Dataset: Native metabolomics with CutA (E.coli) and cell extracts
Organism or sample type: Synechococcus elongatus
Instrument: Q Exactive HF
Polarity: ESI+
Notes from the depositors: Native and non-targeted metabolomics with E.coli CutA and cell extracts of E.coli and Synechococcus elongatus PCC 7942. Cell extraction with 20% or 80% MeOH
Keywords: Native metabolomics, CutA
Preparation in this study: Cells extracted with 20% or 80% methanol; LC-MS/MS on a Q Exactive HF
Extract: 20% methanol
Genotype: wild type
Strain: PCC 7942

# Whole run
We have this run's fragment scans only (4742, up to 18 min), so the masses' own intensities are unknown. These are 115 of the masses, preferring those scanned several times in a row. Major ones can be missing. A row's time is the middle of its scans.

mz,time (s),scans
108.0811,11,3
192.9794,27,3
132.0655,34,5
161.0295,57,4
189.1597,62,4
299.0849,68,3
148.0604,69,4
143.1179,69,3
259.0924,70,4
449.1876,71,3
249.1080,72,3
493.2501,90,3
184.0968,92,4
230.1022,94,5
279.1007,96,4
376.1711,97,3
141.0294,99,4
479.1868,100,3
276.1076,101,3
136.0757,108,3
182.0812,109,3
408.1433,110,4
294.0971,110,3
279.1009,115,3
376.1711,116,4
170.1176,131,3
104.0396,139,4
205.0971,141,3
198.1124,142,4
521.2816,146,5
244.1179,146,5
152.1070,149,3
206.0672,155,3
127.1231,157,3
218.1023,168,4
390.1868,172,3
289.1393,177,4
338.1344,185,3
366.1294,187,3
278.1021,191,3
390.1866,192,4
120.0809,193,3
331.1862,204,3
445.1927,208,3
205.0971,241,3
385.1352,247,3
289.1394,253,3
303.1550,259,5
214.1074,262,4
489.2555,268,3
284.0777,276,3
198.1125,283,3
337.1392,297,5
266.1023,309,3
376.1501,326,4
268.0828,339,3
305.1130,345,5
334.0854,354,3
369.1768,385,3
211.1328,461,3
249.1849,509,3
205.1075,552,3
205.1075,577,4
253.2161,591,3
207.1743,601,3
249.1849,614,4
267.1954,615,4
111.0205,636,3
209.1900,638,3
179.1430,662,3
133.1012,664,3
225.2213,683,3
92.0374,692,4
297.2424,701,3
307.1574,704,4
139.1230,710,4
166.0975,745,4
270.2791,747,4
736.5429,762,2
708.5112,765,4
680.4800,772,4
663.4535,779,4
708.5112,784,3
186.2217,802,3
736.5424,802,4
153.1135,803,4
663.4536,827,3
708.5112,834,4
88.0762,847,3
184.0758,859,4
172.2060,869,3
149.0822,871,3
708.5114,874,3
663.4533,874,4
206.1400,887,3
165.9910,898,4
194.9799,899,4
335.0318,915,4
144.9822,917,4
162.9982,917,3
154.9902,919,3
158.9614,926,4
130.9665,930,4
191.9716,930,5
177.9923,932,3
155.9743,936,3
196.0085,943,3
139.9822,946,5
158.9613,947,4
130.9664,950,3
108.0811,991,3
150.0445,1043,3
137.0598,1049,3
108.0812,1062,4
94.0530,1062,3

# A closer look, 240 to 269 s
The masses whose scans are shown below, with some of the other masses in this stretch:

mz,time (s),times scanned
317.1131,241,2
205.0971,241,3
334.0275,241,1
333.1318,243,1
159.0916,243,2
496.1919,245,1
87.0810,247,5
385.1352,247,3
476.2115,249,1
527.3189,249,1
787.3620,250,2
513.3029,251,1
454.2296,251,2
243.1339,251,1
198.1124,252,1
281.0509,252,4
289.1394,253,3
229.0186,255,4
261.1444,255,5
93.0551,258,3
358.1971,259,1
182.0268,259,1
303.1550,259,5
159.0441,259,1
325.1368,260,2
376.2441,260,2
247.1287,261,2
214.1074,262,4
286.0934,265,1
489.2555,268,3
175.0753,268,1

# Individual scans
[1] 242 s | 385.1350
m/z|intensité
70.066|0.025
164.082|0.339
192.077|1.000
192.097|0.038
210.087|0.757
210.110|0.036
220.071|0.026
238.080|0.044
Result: Likely formula C15H20N4O8 ([M+H]+, ion C15H21N4O8+). Class: Carboxylic acids and derivatives.

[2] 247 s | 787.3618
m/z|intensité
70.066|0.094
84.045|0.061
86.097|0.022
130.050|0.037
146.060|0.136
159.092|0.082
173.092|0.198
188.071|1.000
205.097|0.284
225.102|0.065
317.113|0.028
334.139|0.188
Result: By mass alone: 173.092 C7H13N2O3+, 159.092 C10H11N2+, 84.045 C4H6NO+. No formula scored well. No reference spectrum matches.

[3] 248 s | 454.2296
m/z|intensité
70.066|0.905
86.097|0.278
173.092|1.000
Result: Best ion formula, uncertain: C20H32N5O7+.

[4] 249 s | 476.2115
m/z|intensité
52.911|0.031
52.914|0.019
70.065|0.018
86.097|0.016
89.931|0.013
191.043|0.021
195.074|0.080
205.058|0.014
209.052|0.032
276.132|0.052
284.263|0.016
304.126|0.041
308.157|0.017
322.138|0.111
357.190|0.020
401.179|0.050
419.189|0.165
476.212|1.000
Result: Precursor loses C2H5NO2 to 401.179. Likely formula C20H31N5O7 ([M+Na]+, ion C20H31N5NaO7+). Class: Polypeptides.

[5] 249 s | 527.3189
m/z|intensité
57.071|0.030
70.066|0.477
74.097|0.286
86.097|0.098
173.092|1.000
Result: By mass alone: 173.092 C7H13N2O3+, 86.097 C5H12N+. No formula scored well. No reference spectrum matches.

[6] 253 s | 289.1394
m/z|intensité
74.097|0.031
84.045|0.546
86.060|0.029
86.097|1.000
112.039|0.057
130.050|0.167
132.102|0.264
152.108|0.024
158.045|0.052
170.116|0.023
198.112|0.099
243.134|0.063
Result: Likely formula C12H20N2O6 ([M+H]+, ion C12H21N2O6+). Class: Carboxylic acids and derivatives.

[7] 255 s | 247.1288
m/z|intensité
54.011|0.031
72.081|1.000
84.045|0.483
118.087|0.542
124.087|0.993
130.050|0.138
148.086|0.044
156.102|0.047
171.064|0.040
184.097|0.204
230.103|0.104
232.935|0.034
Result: Precursor loses NH3 to 230.103, C5H7NO3 to 118.087. [M+H]+ of C10H18N2O5; best candidate, uncertain: gamma-glutamylvaline, CC(C)C(NC(=O)CCC(N)C(=O)O)C(=O)O. Class: Carboxylic acids and derivatives.
Ranked candidates for C10H18N2O5 [M+H]+:
gamma-glutamylvaline, CC(C)C(NC(=O)CCC(N)C(=O)O)C(=O)O (0.68)
2-amino-5-[[(1S)-1-carboxybutyl]amino]-5-oxopentanoic acid, CCCC(NC(=O)CCC(N)C(=O)O)C(=O)O (0.04)
none of these (0.28)

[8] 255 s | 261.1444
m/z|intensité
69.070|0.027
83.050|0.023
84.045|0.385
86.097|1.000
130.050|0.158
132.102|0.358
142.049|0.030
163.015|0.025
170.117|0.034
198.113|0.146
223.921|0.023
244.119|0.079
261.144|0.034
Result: Precursor loses C5H7NO3 to 132.102. [M+H]+ of C11H20N2O5; a weak lead is 2-[[(4S)-4-amino-4-carboxybutanoyl]amino]hexanoic acid, CCCCC(NC(=O)CCC(N)C(=O)O)C(=O)O or something close to it. Class: Carboxylic acids and derivatives.

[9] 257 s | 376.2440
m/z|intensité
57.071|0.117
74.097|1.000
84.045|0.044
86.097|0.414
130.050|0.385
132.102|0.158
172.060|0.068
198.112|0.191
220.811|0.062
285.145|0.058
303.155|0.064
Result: By mass alone: 132.102 C6H14NO2+, 130.050 C5H8NO3+, 86.097 C5H12N+, 74.097 C4H12N+. Possible markers: 86.097 (leucine or isoleucine immonium). No formula scored well. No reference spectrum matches.

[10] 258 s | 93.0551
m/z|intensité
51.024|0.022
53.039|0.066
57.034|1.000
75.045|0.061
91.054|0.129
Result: Precursor loses 2 H2O to 57.034. No formula scored well. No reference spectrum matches.

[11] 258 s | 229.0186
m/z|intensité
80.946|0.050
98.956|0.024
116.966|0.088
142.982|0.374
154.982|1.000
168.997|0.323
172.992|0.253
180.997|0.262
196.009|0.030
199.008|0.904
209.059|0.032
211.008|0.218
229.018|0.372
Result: Precursor loses H2O to 211.008, CH2O to 199.008, C2H4O2 to 168.997. No formula scored well. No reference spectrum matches.

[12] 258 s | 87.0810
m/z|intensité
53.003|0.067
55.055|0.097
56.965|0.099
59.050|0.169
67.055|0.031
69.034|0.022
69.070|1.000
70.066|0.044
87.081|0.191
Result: Precursor loses H2O to 69.070, C2H4 to 59.050. Likely formula C5H10O ([M+H]+, ion C5H11O+).
Ranked candidates for C5H10O [M+H]+:
Pentanal, CCCCC=O (0.28)
Cyclopentanol, OC1CCCC1 (0.06)
1-Penten-3-ol, C=CC(O)CC (0.05)
Tetrahydropyran, C1CCOCC1 (0.05)
none of these (0.56)

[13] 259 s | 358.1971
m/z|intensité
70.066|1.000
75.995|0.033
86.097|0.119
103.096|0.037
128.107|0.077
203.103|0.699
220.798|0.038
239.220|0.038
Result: Best ion formula, uncertain: C16H28N3O6+.
Ranked candidates for C16H27N3O6 [M+H]+:
Ile-Pro-Glu, CCC(C)C(N)C(=O)N1CCCC1C(=O)NC(CCC(=O)O)C(=O)O (0.08)
Leu-Pro-Glu, CC(C)CC(N)C(=O)N1CCCC1C(=O)NC(CCC(=O)O)C(=O)O (0.08)
CC(=O)NC(CC(C)C)C(=O)N1CCCC1C(=O)NC(CO)C(=O)O (in silico) (0.06)
CCC(C)C(NC(C)=O)C(=O)N1CCCC1C(=O)NC(CO)C(=O)O (in silico) (0.04)
CCCCC(=O)NC(C)C(=O)N1CCCC1C(=O)NC(CO)C(=O)O (in silico) (0.04)
none of these (0.70)

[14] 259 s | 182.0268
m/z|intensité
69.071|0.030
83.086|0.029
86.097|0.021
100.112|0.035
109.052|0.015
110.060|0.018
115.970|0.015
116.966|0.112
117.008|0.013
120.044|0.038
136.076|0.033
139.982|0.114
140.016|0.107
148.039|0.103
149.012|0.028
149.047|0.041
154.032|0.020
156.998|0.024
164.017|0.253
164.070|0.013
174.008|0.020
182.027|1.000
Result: Precursor loses H2O to 164.017, H2S to 148.039, C2H2O to 140.016. Best ion formula, uncertain: C8H8NO2S+.
Ranked candidates for C8H7NO2S [M+H]+:
O=C1CSc2cc(O)ccc2N1 (0.14)
Oc1ccc2c(c1)OCC(=S)N2 (in silico) (0.03)
none of these (0.83)

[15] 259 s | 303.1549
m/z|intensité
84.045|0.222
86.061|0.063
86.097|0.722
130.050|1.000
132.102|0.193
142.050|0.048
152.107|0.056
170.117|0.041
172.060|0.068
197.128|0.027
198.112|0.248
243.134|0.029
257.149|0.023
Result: Likely formula C13H22N2O6 ([M+H]+, ion C13H23N2O6+). Class: Carboxylic acids and derivatives.
Ranked candidates for C13H22N2O6 [M+H]+:
CC(=O)NC(CCC(=O)NC(CC(C)C)C(=O)O)C(=O)O (in silico) (0.19)
none of these (0.81)

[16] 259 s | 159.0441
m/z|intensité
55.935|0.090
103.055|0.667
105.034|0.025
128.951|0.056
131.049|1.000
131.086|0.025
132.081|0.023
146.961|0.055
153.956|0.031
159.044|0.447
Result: The ion is C10H7O2+.
Ranked candidates for C10H6O2 [M+H]+:
1,2-Naphthoquinone, O=C1C=Cc2ccccc2C1=O (0.21)
1,4-Naphthoquinone, O=C1C=CC(=O)c2ccccc21 (0.07)
3-methylideneindene-1,2-dione, C=C1C(=O)C(=O)c2ccccc21 (0.05)
none of these (0.67)

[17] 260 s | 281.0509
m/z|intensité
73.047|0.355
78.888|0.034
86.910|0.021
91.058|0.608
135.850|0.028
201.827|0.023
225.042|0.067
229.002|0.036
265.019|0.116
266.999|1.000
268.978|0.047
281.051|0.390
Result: Reads as siloxane background ion.

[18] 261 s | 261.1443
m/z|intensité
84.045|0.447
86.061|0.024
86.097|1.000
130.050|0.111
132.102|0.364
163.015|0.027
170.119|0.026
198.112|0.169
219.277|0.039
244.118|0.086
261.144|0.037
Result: Precursor loses C5H7NO3 to 132.102. [M+H]+ of C11H20N2O5; a weak lead is 2-[[(4S)-4-amino-4-carboxybutanoyl]amino]hexanoic acid, CCCCC(NC(=O)CCC(N)C(=O)O)C(=O)O or something close to it. Class: Carboxylic acids and derivatives.

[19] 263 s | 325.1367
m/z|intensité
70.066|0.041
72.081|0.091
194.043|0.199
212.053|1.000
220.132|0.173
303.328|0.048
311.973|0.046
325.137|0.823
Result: Appears at about the same time as scan 15, and the two masses fit one molecule, C13H22N2O6, as [M+H]+ there and [M+Na]+ here. The ion is then C13H22N2NaO6+.

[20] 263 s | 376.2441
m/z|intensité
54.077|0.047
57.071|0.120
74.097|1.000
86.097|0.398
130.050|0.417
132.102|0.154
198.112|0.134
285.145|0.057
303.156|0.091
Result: By mass alone: 132.102 C6H14NO2+, 130.050 C5H8NO3+, 86.097 C5H12N+. Possible markers: 86.097 (leucine or isoleucine immonium). No formula scored well. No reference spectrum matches.

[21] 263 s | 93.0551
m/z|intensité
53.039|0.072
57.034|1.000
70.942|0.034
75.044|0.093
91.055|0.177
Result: Precursor loses 2 H2O to 57.034. By mass alone: 75.044 C3H7O2+. No formula scored well. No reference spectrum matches.

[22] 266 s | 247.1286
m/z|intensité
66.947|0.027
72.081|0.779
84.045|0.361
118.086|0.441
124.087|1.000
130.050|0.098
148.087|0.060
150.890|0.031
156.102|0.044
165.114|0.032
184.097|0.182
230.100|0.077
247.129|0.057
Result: Precursor loses C5H7NO3 to 118.086. Likely formula C10H18N2O5 ([M+H]+, ion C10H19N2O5+). Class: Carboxylic acids and derivatives.
Ranked candidates for C10H18N2O5 [M+H]+:
gamma-glutamylvaline, CC(C)C(NC(=O)CCC(N)C(=O)O)C(=O)O (0.28)
2-amino-5-[[(1S)-1-carboxybutyl]amino]-5-oxopentanoic acid, CCCC(NC(=O)CCC(N)C(=O)O)C(=O)O (0.08)
H-glu-val-oh, CC(C)C(NC(=O)C(N)CCC(=O)O)C(=O)O (0.04)
none of these (0.60)

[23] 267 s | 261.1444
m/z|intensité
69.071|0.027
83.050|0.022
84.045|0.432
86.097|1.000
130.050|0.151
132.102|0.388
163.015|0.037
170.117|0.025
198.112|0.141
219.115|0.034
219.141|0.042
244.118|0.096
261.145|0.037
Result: Precursor loses C5H7NO3 to 132.102. [M+H]+ of C11H20N2O5; a weak lead is 2-[[(4S)-4-amino-4-carboxybutanoyl]amino]hexanoic acid, CCCCC(NC(=O)CCC(N)C(=O)O)C(=O)O or something close to it. Class: Carboxylic acids and derivatives.

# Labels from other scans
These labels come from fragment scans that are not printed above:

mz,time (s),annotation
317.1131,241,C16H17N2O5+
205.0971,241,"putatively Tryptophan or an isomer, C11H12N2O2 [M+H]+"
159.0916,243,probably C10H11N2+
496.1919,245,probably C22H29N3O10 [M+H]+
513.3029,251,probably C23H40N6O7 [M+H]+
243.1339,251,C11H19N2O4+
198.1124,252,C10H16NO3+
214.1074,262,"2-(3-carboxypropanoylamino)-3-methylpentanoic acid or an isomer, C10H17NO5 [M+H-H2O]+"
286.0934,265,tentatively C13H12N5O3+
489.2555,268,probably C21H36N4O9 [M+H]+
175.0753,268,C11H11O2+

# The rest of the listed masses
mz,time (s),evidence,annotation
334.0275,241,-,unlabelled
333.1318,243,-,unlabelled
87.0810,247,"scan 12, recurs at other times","probably C5H10O [M+H]+ (perhaps background, or a peak's tail)"
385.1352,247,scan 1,probably C15H20N4O8 [M+H]+
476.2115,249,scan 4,probably C20H31N5O7 [M+Na]+
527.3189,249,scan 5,unlabelled
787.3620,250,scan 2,unlabelled
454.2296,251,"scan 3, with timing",probably [M+H]+ of the molecule that gives 476.2115 (C20H31N5O7)
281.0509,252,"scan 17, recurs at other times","probably a siloxane background ion (perhaps background, or a peak's tail)"
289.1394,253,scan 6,probably C12H20N2O6 [M+H]+
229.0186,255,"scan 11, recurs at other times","unlabelled (perhaps background, or a peak's tail)"
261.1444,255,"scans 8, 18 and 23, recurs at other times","tentatively 2-[[(4S)-4-amino-4-carboxybutanoyl]amino]hexanoic acid or an isomer, C11H20N2O5 [M+H]+ (perhaps background, or a peak's tail)"
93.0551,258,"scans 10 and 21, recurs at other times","unlabelled (perhaps background, or a peak's tail)"
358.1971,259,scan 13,tentatively C16H28N3O6+
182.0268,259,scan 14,tentatively C8H8NO2S+
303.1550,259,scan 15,probably C13H22N2O6 [M+H]+
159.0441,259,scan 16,C10H7O2+
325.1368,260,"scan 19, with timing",probably [M+Na]+ of the molecule that gives 303.1550 (C13H22N2O6)
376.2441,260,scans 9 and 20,unlabelled
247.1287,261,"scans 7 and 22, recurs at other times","tentatively gamma-glutamylvaline, C10H18N2O5 [M+H]+ (perhaps background, or a peak's tail)"

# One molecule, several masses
- At 249 s, 2 masses probably come from one molecule, C20H31N5O7: 476.2115 [M+Na]+ and 454.2296 [M+H]+.
- At 259 s, 2 masses probably come from one molecule, C13H22N2O6: 303.1550 [M+H]+ and 325.1368 [M+Na]+.